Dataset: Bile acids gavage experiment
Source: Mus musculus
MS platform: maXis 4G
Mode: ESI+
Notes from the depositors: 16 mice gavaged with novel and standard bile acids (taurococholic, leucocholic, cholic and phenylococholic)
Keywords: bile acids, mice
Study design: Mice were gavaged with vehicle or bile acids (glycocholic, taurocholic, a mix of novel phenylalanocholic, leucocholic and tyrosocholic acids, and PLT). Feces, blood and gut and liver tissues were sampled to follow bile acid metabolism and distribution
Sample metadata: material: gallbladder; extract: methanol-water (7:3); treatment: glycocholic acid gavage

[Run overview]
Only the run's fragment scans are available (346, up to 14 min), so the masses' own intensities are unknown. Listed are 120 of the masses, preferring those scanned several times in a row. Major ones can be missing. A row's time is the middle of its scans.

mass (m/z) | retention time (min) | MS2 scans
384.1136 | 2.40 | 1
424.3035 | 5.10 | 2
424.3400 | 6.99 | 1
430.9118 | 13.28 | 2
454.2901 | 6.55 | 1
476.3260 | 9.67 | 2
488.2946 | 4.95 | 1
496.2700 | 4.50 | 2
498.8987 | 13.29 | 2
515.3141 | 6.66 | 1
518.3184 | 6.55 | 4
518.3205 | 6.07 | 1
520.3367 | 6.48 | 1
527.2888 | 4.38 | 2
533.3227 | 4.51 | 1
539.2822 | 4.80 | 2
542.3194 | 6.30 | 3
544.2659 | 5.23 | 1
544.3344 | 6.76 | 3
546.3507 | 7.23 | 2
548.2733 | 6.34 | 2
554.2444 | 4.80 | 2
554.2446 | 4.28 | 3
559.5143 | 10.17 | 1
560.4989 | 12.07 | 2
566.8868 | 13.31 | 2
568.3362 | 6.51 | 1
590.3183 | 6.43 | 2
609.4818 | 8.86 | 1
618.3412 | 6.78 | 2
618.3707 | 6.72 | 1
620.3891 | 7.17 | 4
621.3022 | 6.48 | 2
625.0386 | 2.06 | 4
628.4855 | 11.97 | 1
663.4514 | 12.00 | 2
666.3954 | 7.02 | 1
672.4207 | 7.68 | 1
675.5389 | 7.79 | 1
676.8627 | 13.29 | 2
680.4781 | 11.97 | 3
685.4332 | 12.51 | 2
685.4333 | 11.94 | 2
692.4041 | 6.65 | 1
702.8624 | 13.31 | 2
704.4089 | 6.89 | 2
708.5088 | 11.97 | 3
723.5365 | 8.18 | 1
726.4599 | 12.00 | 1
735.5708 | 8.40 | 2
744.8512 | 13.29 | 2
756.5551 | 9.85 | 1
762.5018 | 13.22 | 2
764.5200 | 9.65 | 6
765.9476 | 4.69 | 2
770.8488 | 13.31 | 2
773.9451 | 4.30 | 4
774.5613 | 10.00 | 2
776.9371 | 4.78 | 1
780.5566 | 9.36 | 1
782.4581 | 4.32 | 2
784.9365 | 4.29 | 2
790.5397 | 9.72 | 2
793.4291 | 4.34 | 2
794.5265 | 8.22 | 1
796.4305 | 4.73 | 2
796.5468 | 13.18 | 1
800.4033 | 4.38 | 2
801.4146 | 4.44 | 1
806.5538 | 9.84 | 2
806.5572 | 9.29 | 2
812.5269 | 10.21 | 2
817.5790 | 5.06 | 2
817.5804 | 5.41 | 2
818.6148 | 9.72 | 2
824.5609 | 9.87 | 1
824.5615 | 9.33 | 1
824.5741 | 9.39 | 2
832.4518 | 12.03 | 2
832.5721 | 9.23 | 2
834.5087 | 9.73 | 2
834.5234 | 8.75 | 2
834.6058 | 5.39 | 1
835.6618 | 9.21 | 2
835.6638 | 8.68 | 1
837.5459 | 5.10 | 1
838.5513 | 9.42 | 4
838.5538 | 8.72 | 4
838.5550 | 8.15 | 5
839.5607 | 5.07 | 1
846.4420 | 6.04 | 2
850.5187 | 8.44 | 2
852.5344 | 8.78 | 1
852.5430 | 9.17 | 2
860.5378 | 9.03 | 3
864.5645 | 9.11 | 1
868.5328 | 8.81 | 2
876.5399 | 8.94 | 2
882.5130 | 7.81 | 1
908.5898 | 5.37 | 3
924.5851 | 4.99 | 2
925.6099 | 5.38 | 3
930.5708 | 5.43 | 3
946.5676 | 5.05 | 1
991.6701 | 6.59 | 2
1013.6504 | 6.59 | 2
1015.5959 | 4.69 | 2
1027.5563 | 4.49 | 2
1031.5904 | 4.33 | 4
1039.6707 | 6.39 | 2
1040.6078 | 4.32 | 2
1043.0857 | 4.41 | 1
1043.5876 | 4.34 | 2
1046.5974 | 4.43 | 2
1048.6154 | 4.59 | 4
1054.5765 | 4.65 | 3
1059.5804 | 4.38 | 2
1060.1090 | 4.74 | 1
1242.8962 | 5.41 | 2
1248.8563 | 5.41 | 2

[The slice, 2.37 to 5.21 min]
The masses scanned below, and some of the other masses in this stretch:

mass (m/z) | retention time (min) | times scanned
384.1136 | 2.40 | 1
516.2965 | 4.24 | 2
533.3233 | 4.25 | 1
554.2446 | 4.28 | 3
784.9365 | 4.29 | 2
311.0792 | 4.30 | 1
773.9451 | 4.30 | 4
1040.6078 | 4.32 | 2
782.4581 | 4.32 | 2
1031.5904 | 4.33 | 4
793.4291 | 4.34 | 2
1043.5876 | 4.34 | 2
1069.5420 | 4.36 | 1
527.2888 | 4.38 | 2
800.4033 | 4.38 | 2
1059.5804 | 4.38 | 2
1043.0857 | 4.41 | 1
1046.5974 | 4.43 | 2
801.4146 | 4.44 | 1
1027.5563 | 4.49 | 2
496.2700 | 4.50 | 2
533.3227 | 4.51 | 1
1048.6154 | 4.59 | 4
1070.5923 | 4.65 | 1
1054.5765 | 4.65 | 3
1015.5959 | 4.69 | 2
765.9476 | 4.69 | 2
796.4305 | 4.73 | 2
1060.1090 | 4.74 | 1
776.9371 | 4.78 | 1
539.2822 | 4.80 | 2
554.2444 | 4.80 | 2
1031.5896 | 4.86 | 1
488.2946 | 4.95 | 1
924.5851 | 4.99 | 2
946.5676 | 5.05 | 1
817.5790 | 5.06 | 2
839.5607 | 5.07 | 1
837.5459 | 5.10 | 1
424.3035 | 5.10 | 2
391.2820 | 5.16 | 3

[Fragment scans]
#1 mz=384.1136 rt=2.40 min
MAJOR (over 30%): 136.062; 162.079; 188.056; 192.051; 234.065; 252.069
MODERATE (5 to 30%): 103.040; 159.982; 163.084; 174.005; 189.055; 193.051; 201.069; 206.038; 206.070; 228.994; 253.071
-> Neutral formula C14H17N5O8 ([M+H]+); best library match S-N6-succinyladenosine, SMILES O=C(O)CC(Nc1ncnc2c1ncn2C1OC(CO)C(O)C1O)C(=O)O.
Peaks:
162.079 C9H10N2O+•
188.056 C7H10NO5+
192.051 C6H10NO6+
234.065 C11H10N2O4+•

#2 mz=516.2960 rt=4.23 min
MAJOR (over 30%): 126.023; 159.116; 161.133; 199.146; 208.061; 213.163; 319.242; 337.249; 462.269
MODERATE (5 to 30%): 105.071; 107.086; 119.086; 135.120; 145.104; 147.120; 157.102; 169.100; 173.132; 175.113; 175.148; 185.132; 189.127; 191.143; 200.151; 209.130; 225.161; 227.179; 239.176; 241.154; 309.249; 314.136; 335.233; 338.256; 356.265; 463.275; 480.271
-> Composition C26H46NO7S+; not identified further.
Peaks:
105.071 C8H9+
107.086 C8H11+
119.086 C9H11+
126.023 C2H8NO3S+
145.104 C8H17S+
147.120 C8H19S+
157.102 C12H13+
161.133 C12H17+
173.132 C13H17+
175.113 C12H15O+
175.148 C13H19+
185.132 C14H17+
189.127 C13H17O+
191.143 C13H19O+
208.061 C10H10NO4+
227.179 C17H23+
314.136 C15H22O7+•
319.242 C24H31+
338.256 C16H36NO6+
462.269 C26H40NO4S+ loss of 3 H2O

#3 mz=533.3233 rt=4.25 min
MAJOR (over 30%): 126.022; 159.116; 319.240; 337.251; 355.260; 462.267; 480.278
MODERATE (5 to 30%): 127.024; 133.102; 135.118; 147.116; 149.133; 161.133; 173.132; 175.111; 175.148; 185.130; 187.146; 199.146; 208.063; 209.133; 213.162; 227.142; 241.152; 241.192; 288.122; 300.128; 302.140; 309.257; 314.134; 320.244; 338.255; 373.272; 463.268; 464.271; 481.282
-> Tentatively taurohyocholic acid, CC(CCC(=O)NCCS(=O)(=O)O)C1CCC2C3C(O)C(O)C4CC(O)CCC4(C)C3CCC12C (C26H45NO7S, [M+NH4]+).
Peaks:
126.022 C2H8NO3S+
133.102 C10H13+
135.118 C10H15+
149.133 C11H17+
159.116 C12H15+
161.133 C12H17+
173.132 C13H17+
175.148 C13H19+
187.146 C9H19N2O2+
208.063 C13H8N2O+•
241.192 C13H25N2O2+
288.122 C16H18NO4+
300.128 C14H22NO4S+
309.257 C23H33+
355.260 C19H35N2O4+
373.272 C19H37N2O5+
462.267 C26H40NO4S+
480.278 C26H42NO5S+ loss of 2 H2O + NH3
Possible structures for C26H45NO7S [M+NH4]+ (probability):
67% taurohyocholic acid, CC(CCC(=O)NCCS(=O)(=O)O)C1CCC2C3C(O)C(O)C4CC(O)CCC4(C)C3CCC12C
5% CC(CCC(=O)NCCS(=O)(=O)O)C1CCC2C3(O)CCC4CC(O)CCC4(C)C3CC(O)C12C
28% something else

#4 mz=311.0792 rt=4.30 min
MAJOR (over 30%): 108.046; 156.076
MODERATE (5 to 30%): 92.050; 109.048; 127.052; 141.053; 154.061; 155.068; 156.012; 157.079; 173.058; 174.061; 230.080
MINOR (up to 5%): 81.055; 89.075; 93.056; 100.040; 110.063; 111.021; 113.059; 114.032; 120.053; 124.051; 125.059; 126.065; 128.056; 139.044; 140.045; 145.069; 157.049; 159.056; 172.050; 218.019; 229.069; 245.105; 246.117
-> Level 2: Sulfadimethoxine | C12H14N4O4S | [M+H]+ | COc1cc(NS(=O)(=O)c2ccc(N)cc2)nc(OC)n1 The spectrum does not separate it from Sulfadoxine (COc1ncnc(NS(=O)(=O)c2ccc(N)cc2)c1OC).
Peaks:
92.050 C6H6N+
124.051 C5H6N3O+
140.045 C5H6N3O2+
141.053 C5H7N3O2+•
154.061 C6H8N3O2+
156.012 C6H6NO2S+
156.076 C6H10N3O2+
172.050 C9H6N3O+
173.058 C9H7N3O+•

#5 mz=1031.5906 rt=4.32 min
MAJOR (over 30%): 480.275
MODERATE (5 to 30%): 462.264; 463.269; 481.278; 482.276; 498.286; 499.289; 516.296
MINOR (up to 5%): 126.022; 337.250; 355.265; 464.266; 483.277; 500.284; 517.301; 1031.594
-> Composition C52H91N2O14S2+; not identified further. Class: Steroids and steroid derivatives.
Peaks:
462.264 C29H36NO4+
1031.594 C52H91N2O14S2+ (precursor)

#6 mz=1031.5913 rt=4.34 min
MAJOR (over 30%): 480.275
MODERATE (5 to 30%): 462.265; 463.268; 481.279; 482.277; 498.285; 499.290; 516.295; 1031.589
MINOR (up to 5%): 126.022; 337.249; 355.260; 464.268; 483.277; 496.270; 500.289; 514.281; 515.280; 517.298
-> Composition C52H91N2O14S2+; not identified further. Class: Steroids and steroid derivatives.
Peaks:
462.265 C29H36NO4+
1031.589 C52H91N2O14S2+ (precursor)

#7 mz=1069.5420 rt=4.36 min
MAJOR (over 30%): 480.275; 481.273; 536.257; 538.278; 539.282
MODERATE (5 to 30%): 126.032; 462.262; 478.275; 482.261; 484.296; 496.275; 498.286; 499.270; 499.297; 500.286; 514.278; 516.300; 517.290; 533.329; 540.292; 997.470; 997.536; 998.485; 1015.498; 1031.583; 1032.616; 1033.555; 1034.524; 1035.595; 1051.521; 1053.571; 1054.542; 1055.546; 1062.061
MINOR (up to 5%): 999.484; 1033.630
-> Best ion formula, uncertain: C52H90KN2O14S2+. This ion alone may not settle the call.
Peaks:
126.032 C4H9KNO+
997.470 C48H80KNO14S2+•
997.536 C52H85O14S2+
998.485 C52H81KNO11S2+
999.484 C51H80KN2O11S2+
1015.498 C48H84KN2O14S2+ loss of C4H6

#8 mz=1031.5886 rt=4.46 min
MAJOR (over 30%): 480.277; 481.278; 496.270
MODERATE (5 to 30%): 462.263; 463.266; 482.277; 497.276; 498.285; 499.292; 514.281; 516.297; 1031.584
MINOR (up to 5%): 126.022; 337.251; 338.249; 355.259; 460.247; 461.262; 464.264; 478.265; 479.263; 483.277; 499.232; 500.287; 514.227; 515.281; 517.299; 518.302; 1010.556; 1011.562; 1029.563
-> Composition C52H91N2O14S2+; not identified further.

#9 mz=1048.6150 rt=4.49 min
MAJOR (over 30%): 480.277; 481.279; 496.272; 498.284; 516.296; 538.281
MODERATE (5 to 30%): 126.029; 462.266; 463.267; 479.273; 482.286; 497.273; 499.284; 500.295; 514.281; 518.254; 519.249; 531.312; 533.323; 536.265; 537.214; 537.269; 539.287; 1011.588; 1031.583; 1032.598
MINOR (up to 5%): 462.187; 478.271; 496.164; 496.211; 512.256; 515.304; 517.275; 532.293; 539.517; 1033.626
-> Composition C52H94N3O14S2+; not identified further. This ion alone may not settle the call.
Peaks:
478.271 C28H36N3O4+

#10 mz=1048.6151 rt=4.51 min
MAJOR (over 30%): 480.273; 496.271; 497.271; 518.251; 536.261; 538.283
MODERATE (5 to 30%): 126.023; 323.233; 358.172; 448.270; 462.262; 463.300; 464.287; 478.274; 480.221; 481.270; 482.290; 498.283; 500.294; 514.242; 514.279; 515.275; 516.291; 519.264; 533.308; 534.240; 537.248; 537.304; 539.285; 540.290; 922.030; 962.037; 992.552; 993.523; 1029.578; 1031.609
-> Composition C52H94N3O14S2+; not identified further. This ion alone may not settle the call.
Peaks:
126.023 C2H8NO3S+
323.233 C18H31N2O3+
992.552 C48H86N3O14S2+ loss of C4H8

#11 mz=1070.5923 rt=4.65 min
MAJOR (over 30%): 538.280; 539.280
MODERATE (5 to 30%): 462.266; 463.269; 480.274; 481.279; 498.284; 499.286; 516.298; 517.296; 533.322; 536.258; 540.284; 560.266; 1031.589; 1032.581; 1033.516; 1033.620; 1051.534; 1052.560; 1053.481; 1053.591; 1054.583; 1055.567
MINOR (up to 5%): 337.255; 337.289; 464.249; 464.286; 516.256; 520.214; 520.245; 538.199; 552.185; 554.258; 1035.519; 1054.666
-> Composition C52H93N3NaO14S2+; not identified further. This ion alone may not settle the call.

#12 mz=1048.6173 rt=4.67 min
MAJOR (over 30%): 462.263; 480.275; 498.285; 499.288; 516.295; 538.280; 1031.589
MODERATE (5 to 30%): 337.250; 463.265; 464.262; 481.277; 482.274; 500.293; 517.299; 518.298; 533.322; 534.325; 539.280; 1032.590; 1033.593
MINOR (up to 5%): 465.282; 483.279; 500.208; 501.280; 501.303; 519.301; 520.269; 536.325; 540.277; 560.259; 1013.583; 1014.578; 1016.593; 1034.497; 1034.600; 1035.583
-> Composition C52H94N3O14S2+; not identified further. This ion alone may not settle the call.
Peaks:
337.250 C19H33N2O3+
1031.589 C52H91N2O14S2+ loss of NH3
1032.590 C51H90N3O14S2+ loss of CH4
1033.593 C51H91N3O14S2+•
1034.600 C51H92N3O14S2+ loss of CH2

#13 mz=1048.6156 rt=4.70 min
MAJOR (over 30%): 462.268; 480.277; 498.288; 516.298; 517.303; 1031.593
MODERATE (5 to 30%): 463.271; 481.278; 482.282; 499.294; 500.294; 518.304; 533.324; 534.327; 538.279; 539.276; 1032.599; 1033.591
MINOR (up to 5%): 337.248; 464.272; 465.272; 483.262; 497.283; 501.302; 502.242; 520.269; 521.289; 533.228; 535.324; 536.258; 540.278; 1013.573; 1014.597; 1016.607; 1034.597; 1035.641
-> Composition C52H94N3O14S2+; not identified further. This ion alone may not settle the call.
Peaks:
1031.593 C52H91N2O14S2+ loss of NH3
1032.599 C52H92N2O14S2+•
1033.591 C51H91N3O14S2+•

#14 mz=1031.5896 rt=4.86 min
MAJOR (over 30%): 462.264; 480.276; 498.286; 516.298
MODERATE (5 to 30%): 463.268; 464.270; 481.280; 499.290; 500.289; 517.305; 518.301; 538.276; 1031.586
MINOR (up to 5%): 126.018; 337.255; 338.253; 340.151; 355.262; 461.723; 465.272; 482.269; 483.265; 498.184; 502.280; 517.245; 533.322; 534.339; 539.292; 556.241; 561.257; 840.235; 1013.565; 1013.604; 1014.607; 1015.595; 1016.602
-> Composition C52H91N2O14S2+; not identified further.
Peaks:
462.264 C29H36NO4+
482.269 C32H36NO3+
1031.586 C52H91N2O14S2+ (precursor)

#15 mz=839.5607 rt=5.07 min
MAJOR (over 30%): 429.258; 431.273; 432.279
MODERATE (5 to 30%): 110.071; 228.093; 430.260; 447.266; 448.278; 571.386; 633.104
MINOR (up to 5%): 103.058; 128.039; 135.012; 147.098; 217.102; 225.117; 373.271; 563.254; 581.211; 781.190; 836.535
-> Composition C48H80NaO10+; not identified further.
Peaks:
373.271 C22H38NaO3+

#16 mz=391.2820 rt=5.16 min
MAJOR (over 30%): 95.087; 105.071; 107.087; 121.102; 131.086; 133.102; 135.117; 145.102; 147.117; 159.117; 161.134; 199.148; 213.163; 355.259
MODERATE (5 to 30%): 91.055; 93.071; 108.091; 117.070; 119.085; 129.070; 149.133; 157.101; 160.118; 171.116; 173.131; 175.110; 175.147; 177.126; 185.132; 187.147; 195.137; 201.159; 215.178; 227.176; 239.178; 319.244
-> C24H39O4+; most likely C24H38O4 as [M+H]+. No structure assigned. Class: Steroids and steroid derivatives.
Peaks:
91.055 C7H7+
93.071 C7H9+
105.071 C8H9+
117.070 C9H9+
121.102 C9H13+
129.070 C10H9+
131.086 C10H11+
133.102 C10H13+
135.117 C10H15+
145.102 C11H13+
147.117 C11H15+
149.133 C11H17+
157.101 C12H13+
159.117 C12H15+
161.134 C12H17+
171.116 C13H15+
185.132 C14H17+
187.147 C14H19+
199.148 C15H19+
319.244 C24H31+
Possible structures (probability):
16% CC(CCC(=O)O)C1CCC2C3CC(=O)C4CC(O)CCC4(C)C3CCC12C as [M+H]+
6% 3beta,7beta-Dihydroxychol-5-en-24-oic Acid, CC(CCC(=O)O)C1CCC2C3C(O)C=C4CC(O)CCC4(C)C3CCC12C as [M+H]+
4% Muricholic acid, CC(CCC(=O)O)C1CCC2C3C(O)C(O)C4CC(O)CCC4(C)C3CCC12C as [M+H-H2O]+
4% 12alpha-hydroxy-3-oxo-5beta-cholan-24-oate, CC(CCC(=O)O)C1CCC2C3CCC4CC(=O)CCC4(C)C3CC(O)C12C as [M+H]+
70% something else

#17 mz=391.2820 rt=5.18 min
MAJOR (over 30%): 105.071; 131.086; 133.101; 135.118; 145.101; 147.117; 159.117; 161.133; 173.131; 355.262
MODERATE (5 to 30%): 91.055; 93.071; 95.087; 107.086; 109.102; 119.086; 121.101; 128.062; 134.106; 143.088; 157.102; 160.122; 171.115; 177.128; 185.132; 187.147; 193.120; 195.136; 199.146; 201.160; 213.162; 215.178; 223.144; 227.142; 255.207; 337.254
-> C24H39O4+; most likely C24H38O4 as [M+H]+. No structure assigned. Class: Steroids and steroid derivatives.
Peaks:
91.055 C7H7+
93.071 C7H9+
105.071 C8H9+
107.086 C8H11+
109.102 C8H13+
119.086 C9H11+
121.101 C9H13+
128.062 C10H8+•
131.086 C10H11+
133.101 C10H13+
145.101 C11H13+
147.117 C11H15+
157.102 C12H13+
159.117 C12H15+
161.133 C12H17+
177.128 C12H17O+
185.132 C14H17+
337.254 C24H33O+ loss of 3 H2O
Possible structures (probability):
16% CC(CCC(=O)O)C1CCC2C3CC(=O)C4CC(O)CCC4(C)C3CCC12C as [M+H]+
6% 3beta,7beta-Dihydroxychol-5-en-24-oic Acid, CC(CCC(=O)O)C1CCC2C3C(O)C=C4CC(O)CCC4(C)C3CCC12C as [M+H]+
4% Muricholic acid, CC(CCC(=O)O)C1CCC2C3C(O)C(O)C4CC(O)CCC4(C)C3CCC12C as [M+H-H2O]+
4% 12alpha-hydroxy-3-oxo-5beta-cholan-24-oate, CC(CCC(=O)O)C1CCC2C3CCC4CC(=O)CCC4(C)C3CC(O)C12C as [M+H]+
70% something else

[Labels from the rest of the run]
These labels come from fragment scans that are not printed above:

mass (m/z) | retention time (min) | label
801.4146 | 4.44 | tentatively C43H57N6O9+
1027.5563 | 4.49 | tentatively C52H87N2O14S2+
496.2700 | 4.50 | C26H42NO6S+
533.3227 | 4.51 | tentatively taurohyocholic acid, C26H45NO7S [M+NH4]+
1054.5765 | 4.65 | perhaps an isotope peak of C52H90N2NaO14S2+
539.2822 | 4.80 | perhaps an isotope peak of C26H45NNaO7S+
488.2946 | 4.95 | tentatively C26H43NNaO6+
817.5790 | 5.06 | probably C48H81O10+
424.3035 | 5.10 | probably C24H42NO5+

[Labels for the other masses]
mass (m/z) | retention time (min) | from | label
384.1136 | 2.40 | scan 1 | putatively S-N6-succinyladenosine, C14H17N5O8 [M+H]+
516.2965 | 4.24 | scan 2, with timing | probably [M+H]+ of the molecule that gives 533.3233 (tentatively taurohyocholic acid)
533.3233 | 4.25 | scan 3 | tentatively taurohyocholic acid, C26H45NO7S [M+NH4]+
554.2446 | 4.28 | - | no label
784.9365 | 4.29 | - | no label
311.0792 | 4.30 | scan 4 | putatively Sulfadimethoxine or an isomer, C12H14N4O4S [M+H]+, often an added standard
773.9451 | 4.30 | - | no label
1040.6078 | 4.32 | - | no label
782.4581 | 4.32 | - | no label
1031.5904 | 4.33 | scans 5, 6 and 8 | C52H91N2O14S2+
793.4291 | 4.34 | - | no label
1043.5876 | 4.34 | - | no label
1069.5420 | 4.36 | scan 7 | tentatively C52H90KN2O14S2+
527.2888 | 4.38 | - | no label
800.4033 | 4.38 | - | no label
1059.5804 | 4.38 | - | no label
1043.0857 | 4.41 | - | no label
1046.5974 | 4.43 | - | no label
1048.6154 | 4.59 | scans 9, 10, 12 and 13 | probably C52H94N3O14S2+
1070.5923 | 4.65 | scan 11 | probably C52H93N3NaO14S2+
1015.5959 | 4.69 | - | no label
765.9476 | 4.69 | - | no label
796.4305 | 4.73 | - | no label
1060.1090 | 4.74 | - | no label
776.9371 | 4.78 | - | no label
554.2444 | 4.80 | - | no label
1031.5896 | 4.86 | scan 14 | C52H91N2O14S2+
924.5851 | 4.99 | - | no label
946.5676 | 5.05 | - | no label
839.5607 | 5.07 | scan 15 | C48H80NaO10+
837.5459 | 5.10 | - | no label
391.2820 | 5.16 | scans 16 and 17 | probably C24H38O4 [M+H]+

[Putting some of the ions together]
- At 4.25 min, 2 masses probably come from one molecule, tentatively taurohyocholic acid (C26H45NO7S): 533.3233 [M+NH4]+ and 516.2965 [M+H]+.